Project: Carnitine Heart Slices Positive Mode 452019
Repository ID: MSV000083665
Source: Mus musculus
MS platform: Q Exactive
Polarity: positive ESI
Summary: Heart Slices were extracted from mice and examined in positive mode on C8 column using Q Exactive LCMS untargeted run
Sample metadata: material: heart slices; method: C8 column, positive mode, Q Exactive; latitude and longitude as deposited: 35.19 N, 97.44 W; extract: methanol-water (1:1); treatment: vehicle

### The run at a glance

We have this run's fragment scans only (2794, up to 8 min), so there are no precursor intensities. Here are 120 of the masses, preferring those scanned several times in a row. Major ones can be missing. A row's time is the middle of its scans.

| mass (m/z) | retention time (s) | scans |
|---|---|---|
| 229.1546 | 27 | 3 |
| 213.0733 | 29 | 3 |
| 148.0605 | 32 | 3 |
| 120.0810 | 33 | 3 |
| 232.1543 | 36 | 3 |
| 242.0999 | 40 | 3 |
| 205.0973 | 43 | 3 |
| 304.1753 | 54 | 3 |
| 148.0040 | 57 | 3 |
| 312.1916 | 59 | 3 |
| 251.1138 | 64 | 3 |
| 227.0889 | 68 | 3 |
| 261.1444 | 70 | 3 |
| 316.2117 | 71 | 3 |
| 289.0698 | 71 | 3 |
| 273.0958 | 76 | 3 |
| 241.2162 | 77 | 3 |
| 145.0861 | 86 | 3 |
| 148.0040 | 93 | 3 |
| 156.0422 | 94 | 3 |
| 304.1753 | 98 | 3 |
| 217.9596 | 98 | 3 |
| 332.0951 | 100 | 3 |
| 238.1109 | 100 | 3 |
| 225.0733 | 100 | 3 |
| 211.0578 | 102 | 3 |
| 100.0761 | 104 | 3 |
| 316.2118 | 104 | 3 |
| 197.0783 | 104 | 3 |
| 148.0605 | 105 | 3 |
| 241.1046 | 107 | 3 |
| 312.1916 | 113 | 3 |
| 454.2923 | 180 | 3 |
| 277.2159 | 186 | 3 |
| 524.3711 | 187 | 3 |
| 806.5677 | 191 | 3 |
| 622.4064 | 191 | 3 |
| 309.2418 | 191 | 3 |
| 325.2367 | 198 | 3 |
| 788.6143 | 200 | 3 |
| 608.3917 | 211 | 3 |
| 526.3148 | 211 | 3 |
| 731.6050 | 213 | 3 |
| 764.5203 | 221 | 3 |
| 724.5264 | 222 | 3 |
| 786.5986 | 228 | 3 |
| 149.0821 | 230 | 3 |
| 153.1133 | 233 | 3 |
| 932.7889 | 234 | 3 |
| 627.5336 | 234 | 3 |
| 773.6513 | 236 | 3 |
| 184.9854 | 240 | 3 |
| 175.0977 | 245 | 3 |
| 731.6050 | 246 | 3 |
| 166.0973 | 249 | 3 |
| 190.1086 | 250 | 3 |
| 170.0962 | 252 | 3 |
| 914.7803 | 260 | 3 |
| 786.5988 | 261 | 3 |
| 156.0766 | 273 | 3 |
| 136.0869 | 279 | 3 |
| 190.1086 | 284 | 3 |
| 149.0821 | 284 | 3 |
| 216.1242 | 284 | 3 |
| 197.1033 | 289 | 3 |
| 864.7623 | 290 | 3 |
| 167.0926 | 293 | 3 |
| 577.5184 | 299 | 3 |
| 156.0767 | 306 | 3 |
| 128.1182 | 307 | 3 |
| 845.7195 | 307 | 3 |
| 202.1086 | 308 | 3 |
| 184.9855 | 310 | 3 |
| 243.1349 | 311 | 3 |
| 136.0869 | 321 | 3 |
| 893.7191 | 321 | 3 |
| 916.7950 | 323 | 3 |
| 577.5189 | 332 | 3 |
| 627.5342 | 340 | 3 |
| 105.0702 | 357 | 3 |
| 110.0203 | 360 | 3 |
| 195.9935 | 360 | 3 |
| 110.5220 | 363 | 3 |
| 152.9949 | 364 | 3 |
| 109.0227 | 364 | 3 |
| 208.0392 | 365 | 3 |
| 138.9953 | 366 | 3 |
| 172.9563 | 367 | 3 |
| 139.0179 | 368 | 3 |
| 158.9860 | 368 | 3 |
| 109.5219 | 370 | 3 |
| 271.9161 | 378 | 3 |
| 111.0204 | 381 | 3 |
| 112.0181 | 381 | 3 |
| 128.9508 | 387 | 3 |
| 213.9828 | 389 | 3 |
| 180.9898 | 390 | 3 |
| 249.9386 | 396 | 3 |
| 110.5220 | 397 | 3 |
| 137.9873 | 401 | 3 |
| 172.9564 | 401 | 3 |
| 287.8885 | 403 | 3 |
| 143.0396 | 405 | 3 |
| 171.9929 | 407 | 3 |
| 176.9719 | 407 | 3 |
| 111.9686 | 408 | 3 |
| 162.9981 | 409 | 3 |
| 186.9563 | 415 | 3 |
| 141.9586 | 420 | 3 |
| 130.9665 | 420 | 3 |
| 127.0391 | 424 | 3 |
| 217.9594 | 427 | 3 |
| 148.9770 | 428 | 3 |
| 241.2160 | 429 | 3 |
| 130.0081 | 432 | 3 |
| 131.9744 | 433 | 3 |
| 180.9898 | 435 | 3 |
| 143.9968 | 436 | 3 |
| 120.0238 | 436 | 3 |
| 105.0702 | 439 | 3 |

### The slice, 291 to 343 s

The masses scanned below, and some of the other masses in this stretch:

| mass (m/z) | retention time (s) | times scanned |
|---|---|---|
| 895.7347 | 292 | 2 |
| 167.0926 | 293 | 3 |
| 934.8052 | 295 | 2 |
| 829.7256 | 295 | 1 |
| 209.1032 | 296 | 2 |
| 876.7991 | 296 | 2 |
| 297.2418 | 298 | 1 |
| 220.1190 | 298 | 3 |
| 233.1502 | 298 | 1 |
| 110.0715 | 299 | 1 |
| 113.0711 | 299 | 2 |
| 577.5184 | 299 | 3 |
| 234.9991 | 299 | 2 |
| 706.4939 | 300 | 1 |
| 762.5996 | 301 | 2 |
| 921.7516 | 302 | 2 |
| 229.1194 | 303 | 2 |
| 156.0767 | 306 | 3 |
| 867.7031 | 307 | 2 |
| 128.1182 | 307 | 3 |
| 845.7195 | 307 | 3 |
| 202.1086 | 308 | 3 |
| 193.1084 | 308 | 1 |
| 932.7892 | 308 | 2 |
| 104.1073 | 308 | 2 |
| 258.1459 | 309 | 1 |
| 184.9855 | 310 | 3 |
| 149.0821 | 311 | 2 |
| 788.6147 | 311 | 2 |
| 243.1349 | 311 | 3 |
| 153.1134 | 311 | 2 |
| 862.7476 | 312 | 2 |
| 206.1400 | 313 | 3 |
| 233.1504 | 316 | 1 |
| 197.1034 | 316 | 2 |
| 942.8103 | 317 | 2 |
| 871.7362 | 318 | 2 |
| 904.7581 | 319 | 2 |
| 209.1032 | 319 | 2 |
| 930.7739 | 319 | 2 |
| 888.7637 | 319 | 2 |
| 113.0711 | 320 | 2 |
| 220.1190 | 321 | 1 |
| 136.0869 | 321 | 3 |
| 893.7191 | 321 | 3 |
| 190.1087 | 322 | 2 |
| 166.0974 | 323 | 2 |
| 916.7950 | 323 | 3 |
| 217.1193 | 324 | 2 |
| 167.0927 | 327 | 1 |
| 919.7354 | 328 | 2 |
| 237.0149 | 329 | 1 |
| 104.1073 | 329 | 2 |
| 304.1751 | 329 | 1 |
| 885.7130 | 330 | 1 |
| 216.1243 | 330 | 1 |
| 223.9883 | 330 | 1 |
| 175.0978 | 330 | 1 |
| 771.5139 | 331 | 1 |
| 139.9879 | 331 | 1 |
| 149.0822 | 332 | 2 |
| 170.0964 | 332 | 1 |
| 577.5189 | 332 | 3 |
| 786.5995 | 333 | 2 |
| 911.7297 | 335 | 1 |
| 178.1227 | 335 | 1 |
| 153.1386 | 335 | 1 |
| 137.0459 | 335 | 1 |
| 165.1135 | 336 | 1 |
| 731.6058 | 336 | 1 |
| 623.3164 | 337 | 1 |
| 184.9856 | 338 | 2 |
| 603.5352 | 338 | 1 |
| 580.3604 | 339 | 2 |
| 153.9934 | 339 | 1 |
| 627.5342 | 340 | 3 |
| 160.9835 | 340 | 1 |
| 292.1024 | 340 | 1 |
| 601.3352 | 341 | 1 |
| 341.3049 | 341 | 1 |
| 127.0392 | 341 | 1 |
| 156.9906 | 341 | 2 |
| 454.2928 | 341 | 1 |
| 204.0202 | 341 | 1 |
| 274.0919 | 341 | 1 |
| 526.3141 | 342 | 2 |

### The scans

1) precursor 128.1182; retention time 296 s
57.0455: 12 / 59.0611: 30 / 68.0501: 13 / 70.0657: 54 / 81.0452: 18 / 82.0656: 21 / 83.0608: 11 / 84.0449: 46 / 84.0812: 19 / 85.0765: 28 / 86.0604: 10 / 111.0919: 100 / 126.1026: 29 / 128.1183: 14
Ion formula C6H14N3+; adduct and structure open.
Fragment ions:
57.0455 C2H5N2+ loss of C4H9N
59.0611 C2H7N2+ loss of C4H7N
68.0501 C4H6N+ loss of C2H8N2
70.0657 C4H8N+ loss of C2H6N2
82.0656 C5H8N+ loss of CH6N2
83.0608 C4H7N2+ loss of C2H7N
84.0812 C5H10N+ loss of CH4N2
85.0765 C4H9N2+ loss of C2H5N
111.0919 C6H11N2+ loss of NH3
128.1183 C6H14N3+ (precursor)

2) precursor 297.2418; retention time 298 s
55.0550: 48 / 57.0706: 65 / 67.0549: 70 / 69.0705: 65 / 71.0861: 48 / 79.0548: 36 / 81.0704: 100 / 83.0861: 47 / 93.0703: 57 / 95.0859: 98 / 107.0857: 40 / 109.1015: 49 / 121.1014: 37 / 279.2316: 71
Ion formula C18H33O3+; adduct and structure open.
Fragment ions:
55.0550 C4H7+
57.0706 C4H9+
67.0549 C5H7+
69.0705 C5H9+
71.0861 C5H11+
79.0548 C6H7+
81.0704 C6H9+
83.0861 C6H11+
93.0703 C7H9+
95.0859 C7H11+
107.0857 C8H11+
109.1015 C8H13+
121.1014 C9H13+
279.2316 C18H31O2+ loss of H2O

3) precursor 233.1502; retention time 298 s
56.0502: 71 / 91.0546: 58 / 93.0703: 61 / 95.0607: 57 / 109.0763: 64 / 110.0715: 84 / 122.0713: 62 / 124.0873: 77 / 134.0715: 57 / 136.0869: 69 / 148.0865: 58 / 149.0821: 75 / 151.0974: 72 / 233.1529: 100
Ion formula C11H17N6+; adduct and structure open. Another ion of the same compound would help confirm this.
Fragment ions:
56.0502 C3H6N+
91.0546 C7H7+
93.0703 C7H9+
95.0607 C5H7N2+
109.0763 C6H9N2+
110.0715 C5H8N3+
122.0713 C6H8N3+
124.0873 C6H10N3+
134.0715 C7H8N3+ loss of C4H9N3
136.0869 C7H10N3+ loss of C4H7N3
148.0865 C8H10N3+ loss of C3H7N3
149.0821 C7H9N4+ loss of C4H8N2
151.0974 C7H11N4+ loss of C4H6N2
233.1529 C11H17N6+ (precursor)

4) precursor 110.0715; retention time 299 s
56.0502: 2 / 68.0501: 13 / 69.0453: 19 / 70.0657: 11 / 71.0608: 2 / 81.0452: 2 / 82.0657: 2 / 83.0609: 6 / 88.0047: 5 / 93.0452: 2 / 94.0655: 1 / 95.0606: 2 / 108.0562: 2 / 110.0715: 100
Ion formula C5H8N3+; adduct and structure open.
Fragment ions:
56.0502 C3H6N+ loss of C2H2N2
68.0501 C4H6N+ loss of CH2N2
69.0453 C3H5N2+ loss of C2H3N
70.0657 C4H8N+ loss of CN2
71.0608 C3H7N2+ loss of C2HN
81.0452 C4H5N2+ loss of CH3N
83.0609 C4H7N2+ loss of HCN
93.0452 C5H5N2+ loss of NH3

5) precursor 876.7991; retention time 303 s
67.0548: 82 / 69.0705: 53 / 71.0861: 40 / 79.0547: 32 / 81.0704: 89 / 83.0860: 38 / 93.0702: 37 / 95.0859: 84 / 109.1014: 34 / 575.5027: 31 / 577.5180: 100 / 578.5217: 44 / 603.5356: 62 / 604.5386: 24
triacylglycerol; TG 52:2; C55H102O6; [M+NH4]+.
Fragment ions:
67.0548 C5H7+
69.0705 C5H9+
71.0861 C5H11+
79.0547 C6H7+
81.0704 C6H9+
83.0860 C6H11+
93.0702 C7H9+
95.0859 C7H11+
109.1014 C8H13+
575.5027 C37H67O4+
603.5356 C39H71O4+

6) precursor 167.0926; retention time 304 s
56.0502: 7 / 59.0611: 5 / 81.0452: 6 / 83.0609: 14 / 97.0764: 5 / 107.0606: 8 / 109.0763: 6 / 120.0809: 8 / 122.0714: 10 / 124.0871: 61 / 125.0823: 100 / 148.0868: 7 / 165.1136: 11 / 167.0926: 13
C7H11N4O+; most likely C7H10N4O as [M+H]+. No structure assigned.
Chance of each structure for C7H10N4O [M+H]+:
CC(=O)Nc1nc(C)nc(C)n1 (in silico) (0.06)
CC(=O)Nc1nnc(C)c(C)n1 (in silico) (0.05)
N-[6-(methylamino)pyrimidin-4-yl]acetamide, CNc1cc(NC(C)=O)ncn1 (0.04)
not listed (0.85)
Fragment ions:
56.0502 C3H6N+
59.0611 C2H7N2+
81.0452 C4H5N2+ loss of C3H6N2O
83.0609 C4H7N2+ loss of C3H4N2O
97.0764 C5H9N2+ loss of C2H2N2O
107.0606 C6H7N2+ loss of CH4N2O
109.0763 C6H9N2+ loss of CH2N2O
122.0714 C6H8N3+ loss of CH3NO
124.0871 C6H10N3+ loss of HNCO
125.0823 C5H9N4+ loss of C2H2O
167.0926 C7H11N4O+ (precursor)

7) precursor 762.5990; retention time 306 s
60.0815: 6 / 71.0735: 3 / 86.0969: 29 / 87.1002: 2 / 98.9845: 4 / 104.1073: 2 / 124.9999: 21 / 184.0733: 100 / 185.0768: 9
phosphatidylcholine; PC 34:0; C42H84NO8P; [M+H]+.
Fragment ions:
60.0815 C3H10N+
86.0969 C5H12N+
124.9999 C2H6O4P+
184.0733 C5H15NO4P+

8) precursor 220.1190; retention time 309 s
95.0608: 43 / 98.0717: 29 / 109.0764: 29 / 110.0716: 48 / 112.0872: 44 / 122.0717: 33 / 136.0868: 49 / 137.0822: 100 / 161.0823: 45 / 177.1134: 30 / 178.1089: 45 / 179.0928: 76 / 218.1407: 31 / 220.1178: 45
Best ion formula, uncertain: C10H14N5O+. Another ion of the same compound would help confirm this.
Fragment ions:
95.0608 C5H7N2+
98.0717 C4H8N3+
109.0764 C6H9N2+
110.0716 C5H8N3+
112.0872 C5H10N3+
122.0717 C6H8N3+ loss of C4H6N2O
136.0868 C7H10N3+ loss of C3H4N2O
137.0822 C6H9N4+ loss of C4H5NO
161.0823 C8H9N4+ loss of C2H5NO
178.1089 C8H12N5+ loss of C2H2O
179.0928 C8H11N4O+ loss of C2H3N
220.1178 C10H14N5O+ (precursor)

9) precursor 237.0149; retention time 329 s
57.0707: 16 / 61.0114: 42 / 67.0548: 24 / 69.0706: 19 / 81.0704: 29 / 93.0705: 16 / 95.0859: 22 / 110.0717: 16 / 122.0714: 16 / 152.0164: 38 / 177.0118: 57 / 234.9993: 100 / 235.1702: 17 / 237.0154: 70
Best ion formula, uncertain: C10H9N2OS2+.

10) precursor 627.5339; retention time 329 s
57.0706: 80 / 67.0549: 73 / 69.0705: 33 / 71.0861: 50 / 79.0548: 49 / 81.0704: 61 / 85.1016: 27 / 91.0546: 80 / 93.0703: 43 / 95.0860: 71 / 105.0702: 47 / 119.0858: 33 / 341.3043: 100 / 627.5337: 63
Best ion formula, uncertain: C41H71O4+.
Fragment ions:
57.0706 C4H9+
67.0549 C5H7+
69.0705 C5H9+
71.0861 C5H11+
79.0548 C6H7+
81.0704 C6H9+
85.1016 C6H13+
91.0546 C7H7+
93.0703 C7H9+
95.0860 C7H11+
105.0702 C8H9+
119.0858 C9H11+
627.5337 C41H71O4+ (precursor)

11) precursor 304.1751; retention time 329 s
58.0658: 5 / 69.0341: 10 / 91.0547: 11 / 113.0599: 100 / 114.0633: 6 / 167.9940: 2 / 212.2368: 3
Likely C=C(C)C(=O)OCCOCCOCCOC(=O)C(=C)C (C14H22O6, [M+NH4]+).
Chance of each structure for C14H22O6 [M+NH4]+:
C=C(C)C(=O)OCCOCCOCCOC(=O)C(=C)C (0.75)
not listed (0.25)
Fragment ions:
69.0341 C4H5O+ (piece *C(=O)C(=C)C)
91.0547 C7H7+
113.0599 C6H9O2+ (piece *CCOC(=O)C(=C)C)

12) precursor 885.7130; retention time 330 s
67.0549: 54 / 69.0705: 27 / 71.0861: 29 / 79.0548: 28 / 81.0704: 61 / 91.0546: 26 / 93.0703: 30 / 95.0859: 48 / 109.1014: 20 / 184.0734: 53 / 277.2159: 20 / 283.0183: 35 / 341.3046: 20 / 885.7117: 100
Low-mass fragments fit 109.1014 C8H13+, 95.0859 C7H11+, 93.0703 C7H9+, 91.0546 C7H7+, 81.0704 C6H9+, 79.0548 C6H7+, 71.0861 C5H11+, 69.0705 C5H9+, 67.0549 C5H7+.

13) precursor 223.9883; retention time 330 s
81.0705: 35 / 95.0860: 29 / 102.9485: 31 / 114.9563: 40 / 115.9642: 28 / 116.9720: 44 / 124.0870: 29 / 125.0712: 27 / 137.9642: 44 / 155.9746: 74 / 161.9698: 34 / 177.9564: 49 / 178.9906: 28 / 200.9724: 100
Reads as inorganic or metal-containing ion. This scan alone may not settle the call.

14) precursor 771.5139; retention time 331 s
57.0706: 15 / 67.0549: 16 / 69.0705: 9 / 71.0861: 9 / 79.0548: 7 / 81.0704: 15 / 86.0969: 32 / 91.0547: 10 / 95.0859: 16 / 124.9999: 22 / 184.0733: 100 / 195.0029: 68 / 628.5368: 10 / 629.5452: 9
Low-mass fragments fit 95.0859 C7H11+, 91.0547 C7H7+, 86.0969 C5H12N+, 81.0704 C6H9+, 79.0548 C6H7+, 71.0861 C5H11+, 69.0705 C5H9+, 67.0549 C5H7+, 57.0706 C4H9+.

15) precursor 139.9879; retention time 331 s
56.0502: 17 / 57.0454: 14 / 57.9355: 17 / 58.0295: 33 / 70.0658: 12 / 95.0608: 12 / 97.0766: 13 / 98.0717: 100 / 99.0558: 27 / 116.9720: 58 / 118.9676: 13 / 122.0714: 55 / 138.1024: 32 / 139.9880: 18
Reads as inorganic or metal-containing ion. This scan alone may not settle the call.

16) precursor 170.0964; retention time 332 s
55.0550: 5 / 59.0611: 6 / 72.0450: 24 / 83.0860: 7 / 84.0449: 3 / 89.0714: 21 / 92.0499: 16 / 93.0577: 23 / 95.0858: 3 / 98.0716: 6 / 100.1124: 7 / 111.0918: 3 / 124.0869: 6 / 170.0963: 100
Ion formula C12H12N+; adduct and structure open.

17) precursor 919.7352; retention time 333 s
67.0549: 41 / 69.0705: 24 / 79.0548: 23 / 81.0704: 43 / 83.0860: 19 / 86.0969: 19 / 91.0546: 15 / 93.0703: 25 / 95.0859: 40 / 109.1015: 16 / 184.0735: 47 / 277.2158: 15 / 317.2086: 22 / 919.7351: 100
Low-mass fragments fit 109.1015 C8H13+, 95.0859 C7H11+, 93.0703 C7H9+, 91.0546 C7H7+, 86.0969 C5H12N+, 83.0860 C6H11+, 81.0704 C6H9+, 79.0548 C6H7+, 69.0705 C5H9+, 67.0549 C5H7+.

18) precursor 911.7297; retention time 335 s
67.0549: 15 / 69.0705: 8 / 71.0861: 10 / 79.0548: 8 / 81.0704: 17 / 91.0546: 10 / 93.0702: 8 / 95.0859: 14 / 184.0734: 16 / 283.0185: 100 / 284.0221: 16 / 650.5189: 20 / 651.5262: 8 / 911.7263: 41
Best ion formula, uncertain: C55H100NaO8+. Another ion of the same compound would help confirm this.

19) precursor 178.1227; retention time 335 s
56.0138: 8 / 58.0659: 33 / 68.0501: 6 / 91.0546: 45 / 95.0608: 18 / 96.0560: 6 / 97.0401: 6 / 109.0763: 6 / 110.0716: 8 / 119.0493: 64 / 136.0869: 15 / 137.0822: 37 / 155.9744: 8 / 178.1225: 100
C11H16NO+; most likely C11H16NO as [M]+. No structure assigned.
Chance of each structure for C11H16NO [M]+:
trimethyl(phenacyl)azanium, C[N+](C)(C)CC(=O)c1ccccc1 (0.32)
(3-formylphenyl)methyl-trimethylazanium, C[N+](C)(C)Cc1cccc(C=O)c1 (0.04)
(2-formylphenyl)methyl-trimethylazanium, C[N+](C)(C)Cc1ccccc1C=O (0.03)
not listed (0.61)
Fragment ions:
56.0138 C2H2NO+
58.0659 C3H8N+
68.0501 C4H6N+
91.0546 C7H7+ loss of C4H9NO
119.0493 C8H7O+ loss of C3H9N
178.1225 C11H16NO+ (precursor)

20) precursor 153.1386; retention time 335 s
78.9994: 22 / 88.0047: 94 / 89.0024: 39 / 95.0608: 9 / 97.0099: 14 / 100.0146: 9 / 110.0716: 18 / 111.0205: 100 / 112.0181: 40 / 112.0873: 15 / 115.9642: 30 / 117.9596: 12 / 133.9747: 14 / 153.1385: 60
Best ion formula, uncertain: C9H17N2+. This scan alone may not settle the call. Much of the strong signal is not assigned to this ion.

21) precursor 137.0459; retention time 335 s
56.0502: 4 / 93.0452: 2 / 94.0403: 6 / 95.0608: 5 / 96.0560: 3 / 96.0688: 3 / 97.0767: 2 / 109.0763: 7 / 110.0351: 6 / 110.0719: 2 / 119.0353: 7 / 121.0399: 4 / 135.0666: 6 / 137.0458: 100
C5H5N4O+; most likely C5H4N4O as [M+H]+. No structure assigned.

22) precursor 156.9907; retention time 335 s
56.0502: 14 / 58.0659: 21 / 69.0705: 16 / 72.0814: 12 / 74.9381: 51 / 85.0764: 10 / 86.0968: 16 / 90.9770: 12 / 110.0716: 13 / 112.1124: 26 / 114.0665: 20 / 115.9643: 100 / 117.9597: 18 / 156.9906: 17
Reads as inorganic or metal-containing ion. This scan alone may not settle the call.

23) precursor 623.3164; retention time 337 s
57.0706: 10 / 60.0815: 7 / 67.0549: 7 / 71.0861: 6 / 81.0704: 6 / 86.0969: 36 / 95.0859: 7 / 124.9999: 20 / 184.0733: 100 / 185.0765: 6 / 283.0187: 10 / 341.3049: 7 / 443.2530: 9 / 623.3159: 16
Low-mass fragments fit 95.0859 C7H11+, 86.0969 C5H12N+, 81.0704 C6H9+, 71.0861 C5H11+, 67.0549 C5H7+, 60.0815 C3H10N+, 57.0706 C4H9+.

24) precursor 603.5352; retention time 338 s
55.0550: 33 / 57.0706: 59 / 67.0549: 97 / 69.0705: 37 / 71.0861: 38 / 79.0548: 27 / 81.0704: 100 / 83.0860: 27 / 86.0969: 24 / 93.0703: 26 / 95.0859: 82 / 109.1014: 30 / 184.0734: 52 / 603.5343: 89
Low-mass fragments fit 109.1014 C8H13+, 95.0859 C7H11+, 93.0703 C7H9+, 86.0969 C5H12N+, 83.0860 C6H11+, 81.0704 C6H9+, 79.0548 C6H7+, 71.0861 C5H11+, 69.0705 C5H9+, 67.0549 C5H7+, 57.0706 C4H9+, 55.0550 C4H7+.

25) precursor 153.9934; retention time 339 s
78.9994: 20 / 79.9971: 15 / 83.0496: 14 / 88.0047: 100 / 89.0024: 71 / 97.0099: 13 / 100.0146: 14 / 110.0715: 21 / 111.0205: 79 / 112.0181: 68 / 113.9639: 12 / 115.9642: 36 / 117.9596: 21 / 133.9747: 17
Unknown.

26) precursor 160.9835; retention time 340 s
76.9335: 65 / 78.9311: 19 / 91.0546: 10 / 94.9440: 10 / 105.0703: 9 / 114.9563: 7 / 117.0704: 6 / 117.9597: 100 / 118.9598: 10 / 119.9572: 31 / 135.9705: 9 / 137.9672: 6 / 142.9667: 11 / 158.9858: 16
Reads as inorganic or metal-containing ion.

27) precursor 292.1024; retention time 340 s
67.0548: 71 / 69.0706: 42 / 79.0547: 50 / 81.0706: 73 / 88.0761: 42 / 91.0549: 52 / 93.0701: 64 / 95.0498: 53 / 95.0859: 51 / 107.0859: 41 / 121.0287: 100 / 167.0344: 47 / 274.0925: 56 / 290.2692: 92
C11H18NO8+; most likely C11H17NO8 as [M+H]+. No structure assigned.
Chance of each structure:
5-N-Acetyl-2-deoxy-2,3-didehydro-neuraminic acid, CC(=O)NC1C(O)C=C(C(=O)O)OC1C(O)C(O)CO as [M+H]+ (0.18)
N-acetylneuraminate, CC(=O)NC1C(O)CC(O)(C(=O)O)OC1C(O)C(O)CO as [M+H-H2O]+ (0.18)
CC(=O)NC1C2CC(O)(OC1C(O)C(O)CO)C(=O)O2 as [M+H]+ (0.10)
N-acetyl-2,7-anhydro-alpha-neuraminic acid, CC(=O)NC1C(O)CC2(C(=O)O)OC(C(O)CO)C1O2 as [M+H]+ (0.04)
CC(=O)NC1C=C(C(=O)O)OC(C(O)C(O)CO)C1O as [M+H]+ (0.04)
not listed (0.46)
Fragment ions:
67.0548 C5H7+
69.0706 C5H9+
79.0547 C6H7+
81.0706 C6H9+
88.0761 C4H10NO+
91.0549 C7H7+
93.0701 C7H9+
95.0498 C6H7O+
95.0859 C7H11+
107.0859 C8H11+
121.0287 C7H5O2+
167.0344 C8H7O4+
274.0925 C11H16NO7+ loss of H2O

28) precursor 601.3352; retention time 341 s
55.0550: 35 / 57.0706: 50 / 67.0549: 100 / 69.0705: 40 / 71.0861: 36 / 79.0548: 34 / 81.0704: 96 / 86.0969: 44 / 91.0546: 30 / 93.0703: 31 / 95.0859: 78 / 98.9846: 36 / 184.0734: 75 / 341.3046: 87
Low-mass fragments fit 95.0859 C7H11+, 93.0703 C7H9+, 91.0546 C7H7+, 86.0969 C5H12N+, 81.0704 C6H9+, 79.0548 C6H7+, 71.0861 C5H11+, 69.0705 C5H9+, 67.0549 C5H7+, 57.0706 C4H9+, 55.0550 C4H7+.

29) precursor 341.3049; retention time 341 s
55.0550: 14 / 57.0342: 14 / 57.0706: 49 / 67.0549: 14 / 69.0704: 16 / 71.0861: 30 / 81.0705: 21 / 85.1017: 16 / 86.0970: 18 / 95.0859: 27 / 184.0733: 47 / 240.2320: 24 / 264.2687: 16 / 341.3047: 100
Low-mass fragments fit 95.0859 C7H11+, 86.0970 C5H12N+, 85.1017 C6H13+, 81.0705 C6H9+, 71.0861 C5H11+, 69.0704 C5H9+, 67.0549 C5H7+, 57.0706 C4H9+, 57.0342 C3H5O+, 55.0550 C4H7+.

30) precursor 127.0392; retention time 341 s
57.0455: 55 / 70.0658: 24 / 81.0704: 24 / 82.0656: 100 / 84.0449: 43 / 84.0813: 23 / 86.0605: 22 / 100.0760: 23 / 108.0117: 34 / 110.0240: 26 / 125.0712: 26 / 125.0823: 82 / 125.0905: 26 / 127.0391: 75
Low-mass fragments fit 57.0455 C2H5N2+.

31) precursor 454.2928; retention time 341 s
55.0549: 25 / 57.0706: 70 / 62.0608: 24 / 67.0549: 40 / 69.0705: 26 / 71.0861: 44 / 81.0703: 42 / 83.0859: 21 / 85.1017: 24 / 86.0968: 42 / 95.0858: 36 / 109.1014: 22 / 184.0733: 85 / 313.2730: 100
Ion formula C21H45NO7P+; adduct and structure open. Likely class: Glycerophospholipids.
Fragment ions:
55.0549 C4H7+
57.0706 C4H9+
62.0608 C2H8NO+
67.0549 C5H7+
69.0705 C5H9+
71.0861 C5H11+
81.0703 C6H9+
83.0859 C6H11+
85.1017 C6H13+
86.0968 C5H12N+
95.0858 C7H11+
109.1014 C8H13+
184.0733 C5H15NO4P+

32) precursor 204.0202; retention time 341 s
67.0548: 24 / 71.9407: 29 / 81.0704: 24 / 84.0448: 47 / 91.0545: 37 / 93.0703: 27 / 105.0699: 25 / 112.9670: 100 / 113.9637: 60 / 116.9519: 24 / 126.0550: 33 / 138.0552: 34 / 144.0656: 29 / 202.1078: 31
No confident match or formula.

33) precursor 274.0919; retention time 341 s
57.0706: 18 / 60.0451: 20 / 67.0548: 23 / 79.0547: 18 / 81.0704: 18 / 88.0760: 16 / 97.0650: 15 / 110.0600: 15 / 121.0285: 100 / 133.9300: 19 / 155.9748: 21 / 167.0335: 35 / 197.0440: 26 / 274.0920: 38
Appears at about the same time as scan 27, and together they fit one molecule, C11H17NO8, as [M+H]+ there and [M+H-H2O]+ here. Tentatively 5-N-Acetyl-2-deoxy-2,3-didehydro-neuraminic acid, CC(=O)NC1C(O)C=C(C(=O)O)OC1C(O)C(O)CO or a related isomer (C11H17NO8, [M+H-H2O]+).
Chance of each structure for C11H17NO8 [M+H-H2O]+:
5-N-Acetyl-2-deoxy-2,3-didehydro-neuraminic acid, CC(=O)NC1C(O)C=C(C(=O)O)OC1C(O)C(O)CO (0.27)
CC(=O)NC1C2CC(O)(OC1C(O)C(O)CO)C(=O)O2 (0.06)
not listed (0.67)
Fragment ions:
57.0706 C4H9+
60.0451 C2H6NO+
67.0548 C5H7+
79.0547 C6H7+
81.0704 C6H9+
88.0760 C4H10NO+
97.0650 C6H9O+
110.0600 C6H8NO+
121.0285 C7H5O2+
167.0335 C8H7O4+
274.0920 C11H16NO7+ (precursor)

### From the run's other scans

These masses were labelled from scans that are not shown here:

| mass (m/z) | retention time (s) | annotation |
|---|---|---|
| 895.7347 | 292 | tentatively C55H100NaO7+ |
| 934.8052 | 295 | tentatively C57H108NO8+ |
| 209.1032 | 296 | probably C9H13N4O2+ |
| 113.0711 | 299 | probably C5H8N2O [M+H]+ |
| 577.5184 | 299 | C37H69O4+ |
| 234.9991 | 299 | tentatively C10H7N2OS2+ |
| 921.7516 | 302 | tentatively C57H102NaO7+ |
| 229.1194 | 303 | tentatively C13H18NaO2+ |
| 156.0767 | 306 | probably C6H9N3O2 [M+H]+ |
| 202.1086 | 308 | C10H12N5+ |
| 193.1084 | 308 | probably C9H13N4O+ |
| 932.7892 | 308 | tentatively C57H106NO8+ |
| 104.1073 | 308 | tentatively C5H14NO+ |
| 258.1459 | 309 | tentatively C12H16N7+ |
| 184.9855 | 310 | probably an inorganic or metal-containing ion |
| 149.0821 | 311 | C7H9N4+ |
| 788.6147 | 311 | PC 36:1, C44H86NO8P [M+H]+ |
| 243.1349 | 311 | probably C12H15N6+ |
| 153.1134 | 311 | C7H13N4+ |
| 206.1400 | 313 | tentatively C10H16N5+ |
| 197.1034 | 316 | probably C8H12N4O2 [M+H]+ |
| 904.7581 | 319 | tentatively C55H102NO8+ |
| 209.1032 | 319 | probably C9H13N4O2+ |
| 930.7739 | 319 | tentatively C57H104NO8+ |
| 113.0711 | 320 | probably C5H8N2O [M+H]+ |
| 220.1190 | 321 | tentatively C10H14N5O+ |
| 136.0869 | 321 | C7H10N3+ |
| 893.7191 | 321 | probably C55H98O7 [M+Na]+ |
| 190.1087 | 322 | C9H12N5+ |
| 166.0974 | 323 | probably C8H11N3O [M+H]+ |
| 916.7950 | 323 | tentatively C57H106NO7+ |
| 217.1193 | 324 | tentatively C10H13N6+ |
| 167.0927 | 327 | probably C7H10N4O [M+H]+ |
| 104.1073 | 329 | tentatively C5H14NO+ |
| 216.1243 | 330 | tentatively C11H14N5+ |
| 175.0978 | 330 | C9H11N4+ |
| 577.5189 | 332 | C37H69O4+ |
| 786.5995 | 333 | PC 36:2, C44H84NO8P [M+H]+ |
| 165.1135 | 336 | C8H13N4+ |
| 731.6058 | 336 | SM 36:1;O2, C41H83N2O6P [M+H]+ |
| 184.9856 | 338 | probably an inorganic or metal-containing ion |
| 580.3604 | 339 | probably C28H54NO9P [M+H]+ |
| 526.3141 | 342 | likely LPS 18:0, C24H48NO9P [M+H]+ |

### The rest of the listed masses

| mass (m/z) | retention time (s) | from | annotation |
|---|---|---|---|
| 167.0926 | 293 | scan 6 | probably C7H10N4O [M+H]+ |
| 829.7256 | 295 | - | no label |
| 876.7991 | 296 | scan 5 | TG 52:2, C55H102O6 [M+NH4]+ |
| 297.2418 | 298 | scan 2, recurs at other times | C18H33O3+ (perhaps background, or a peak's tail) |
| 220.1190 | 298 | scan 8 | tentatively C10H14N5O+ |
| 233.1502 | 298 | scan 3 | probably C11H17N6+ |
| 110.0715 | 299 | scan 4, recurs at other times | C5H8N3+ (perhaps background, or a peak's tail) |
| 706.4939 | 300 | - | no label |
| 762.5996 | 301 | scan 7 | PC 34:0, C42H84NO8P [M+H]+ |
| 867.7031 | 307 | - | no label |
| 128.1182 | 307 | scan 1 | C6H14N3+ |
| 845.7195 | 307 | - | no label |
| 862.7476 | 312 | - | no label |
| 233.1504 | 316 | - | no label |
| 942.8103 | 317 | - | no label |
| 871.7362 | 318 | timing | probably [M+H]+ of the molecule that gives 893.7191 (C55H98O7) |
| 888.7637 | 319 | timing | probably [M+NH4]+ of the molecule that gives 893.7191 (C55H98O7) |
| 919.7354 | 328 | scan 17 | no label |
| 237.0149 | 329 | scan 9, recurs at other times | tentatively C10H9N2OS2+ (perhaps background, or a peak's tail) |
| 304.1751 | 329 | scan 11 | likely C=C(C)C(=O)OCCOCCOCCOC(=O)C(=C)C, C14H22O6 [M+NH4]+, usually a lab contaminant |
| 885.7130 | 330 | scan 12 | no label |
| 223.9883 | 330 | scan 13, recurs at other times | probably an inorganic or metal-containing ion (perhaps background, or a peak's tail) |
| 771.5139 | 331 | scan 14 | no label |
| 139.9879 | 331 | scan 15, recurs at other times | probably an inorganic or metal-containing ion (perhaps background, or a peak's tail) |
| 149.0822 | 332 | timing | probably [M+H-H2O]+ of the molecule that gives 167.0927 (C7H10N4O) |
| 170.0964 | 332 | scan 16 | probably C12H12N+ |
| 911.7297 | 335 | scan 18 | tentatively C55H100NaO8+ |
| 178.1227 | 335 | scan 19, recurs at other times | probably C11H16NO [M]+ (perhaps background, or a peak's tail) |
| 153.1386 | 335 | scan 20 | tentatively C9H17N2+ (the spectrum may be mixed) |
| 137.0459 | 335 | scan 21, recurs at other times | probably C5H4N4O [M+H]+ (perhaps background, or a peak's tail) |
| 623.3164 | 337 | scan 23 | no label |
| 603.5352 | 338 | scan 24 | no label |
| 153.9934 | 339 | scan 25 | no label |
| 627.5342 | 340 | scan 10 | tentatively C41H71O4+ |
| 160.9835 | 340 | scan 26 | probably an inorganic or metal-containing ion |
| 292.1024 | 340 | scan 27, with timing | probably [M+H]+ of the molecule that gives 274.0919 (C11H17NO8) |
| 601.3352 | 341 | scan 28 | no label |
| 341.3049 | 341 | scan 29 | no label |
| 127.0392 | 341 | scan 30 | no label |
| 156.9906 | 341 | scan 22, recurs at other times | probably an inorganic or metal-containing ion (perhaps background, or a peak's tail) |
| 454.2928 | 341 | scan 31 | C21H45NO7P+ |
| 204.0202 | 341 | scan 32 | no label |
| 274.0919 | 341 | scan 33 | tentatively 5-N-Acetyl-2-deoxy-2,3-didehydro-neuraminic acid or an isomer, C11H17NO8 [M+H-H2O]+ |

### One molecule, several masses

- At 321 s, 3 masses probably come from one molecule, C55H98O7: 893.7191 [M+Na]+, 871.7362 [M+H]+ and 888.7637 [M+NH4]+.
- At 327 s, 2 masses probably come from one molecule, C7H10N4O: 167.0927 [M+H]+ and 149.0822 [M+H-H2O]+.
- At 341 s, 2 masses probably come from one molecule, tentatively 5-N-Acetyl-2-deoxy-2,3-didehydro-neuraminic acid or an isomer (C11H17NO8): 274.0919 [M+H-H2O]+ and 292.1024 [M+H]+.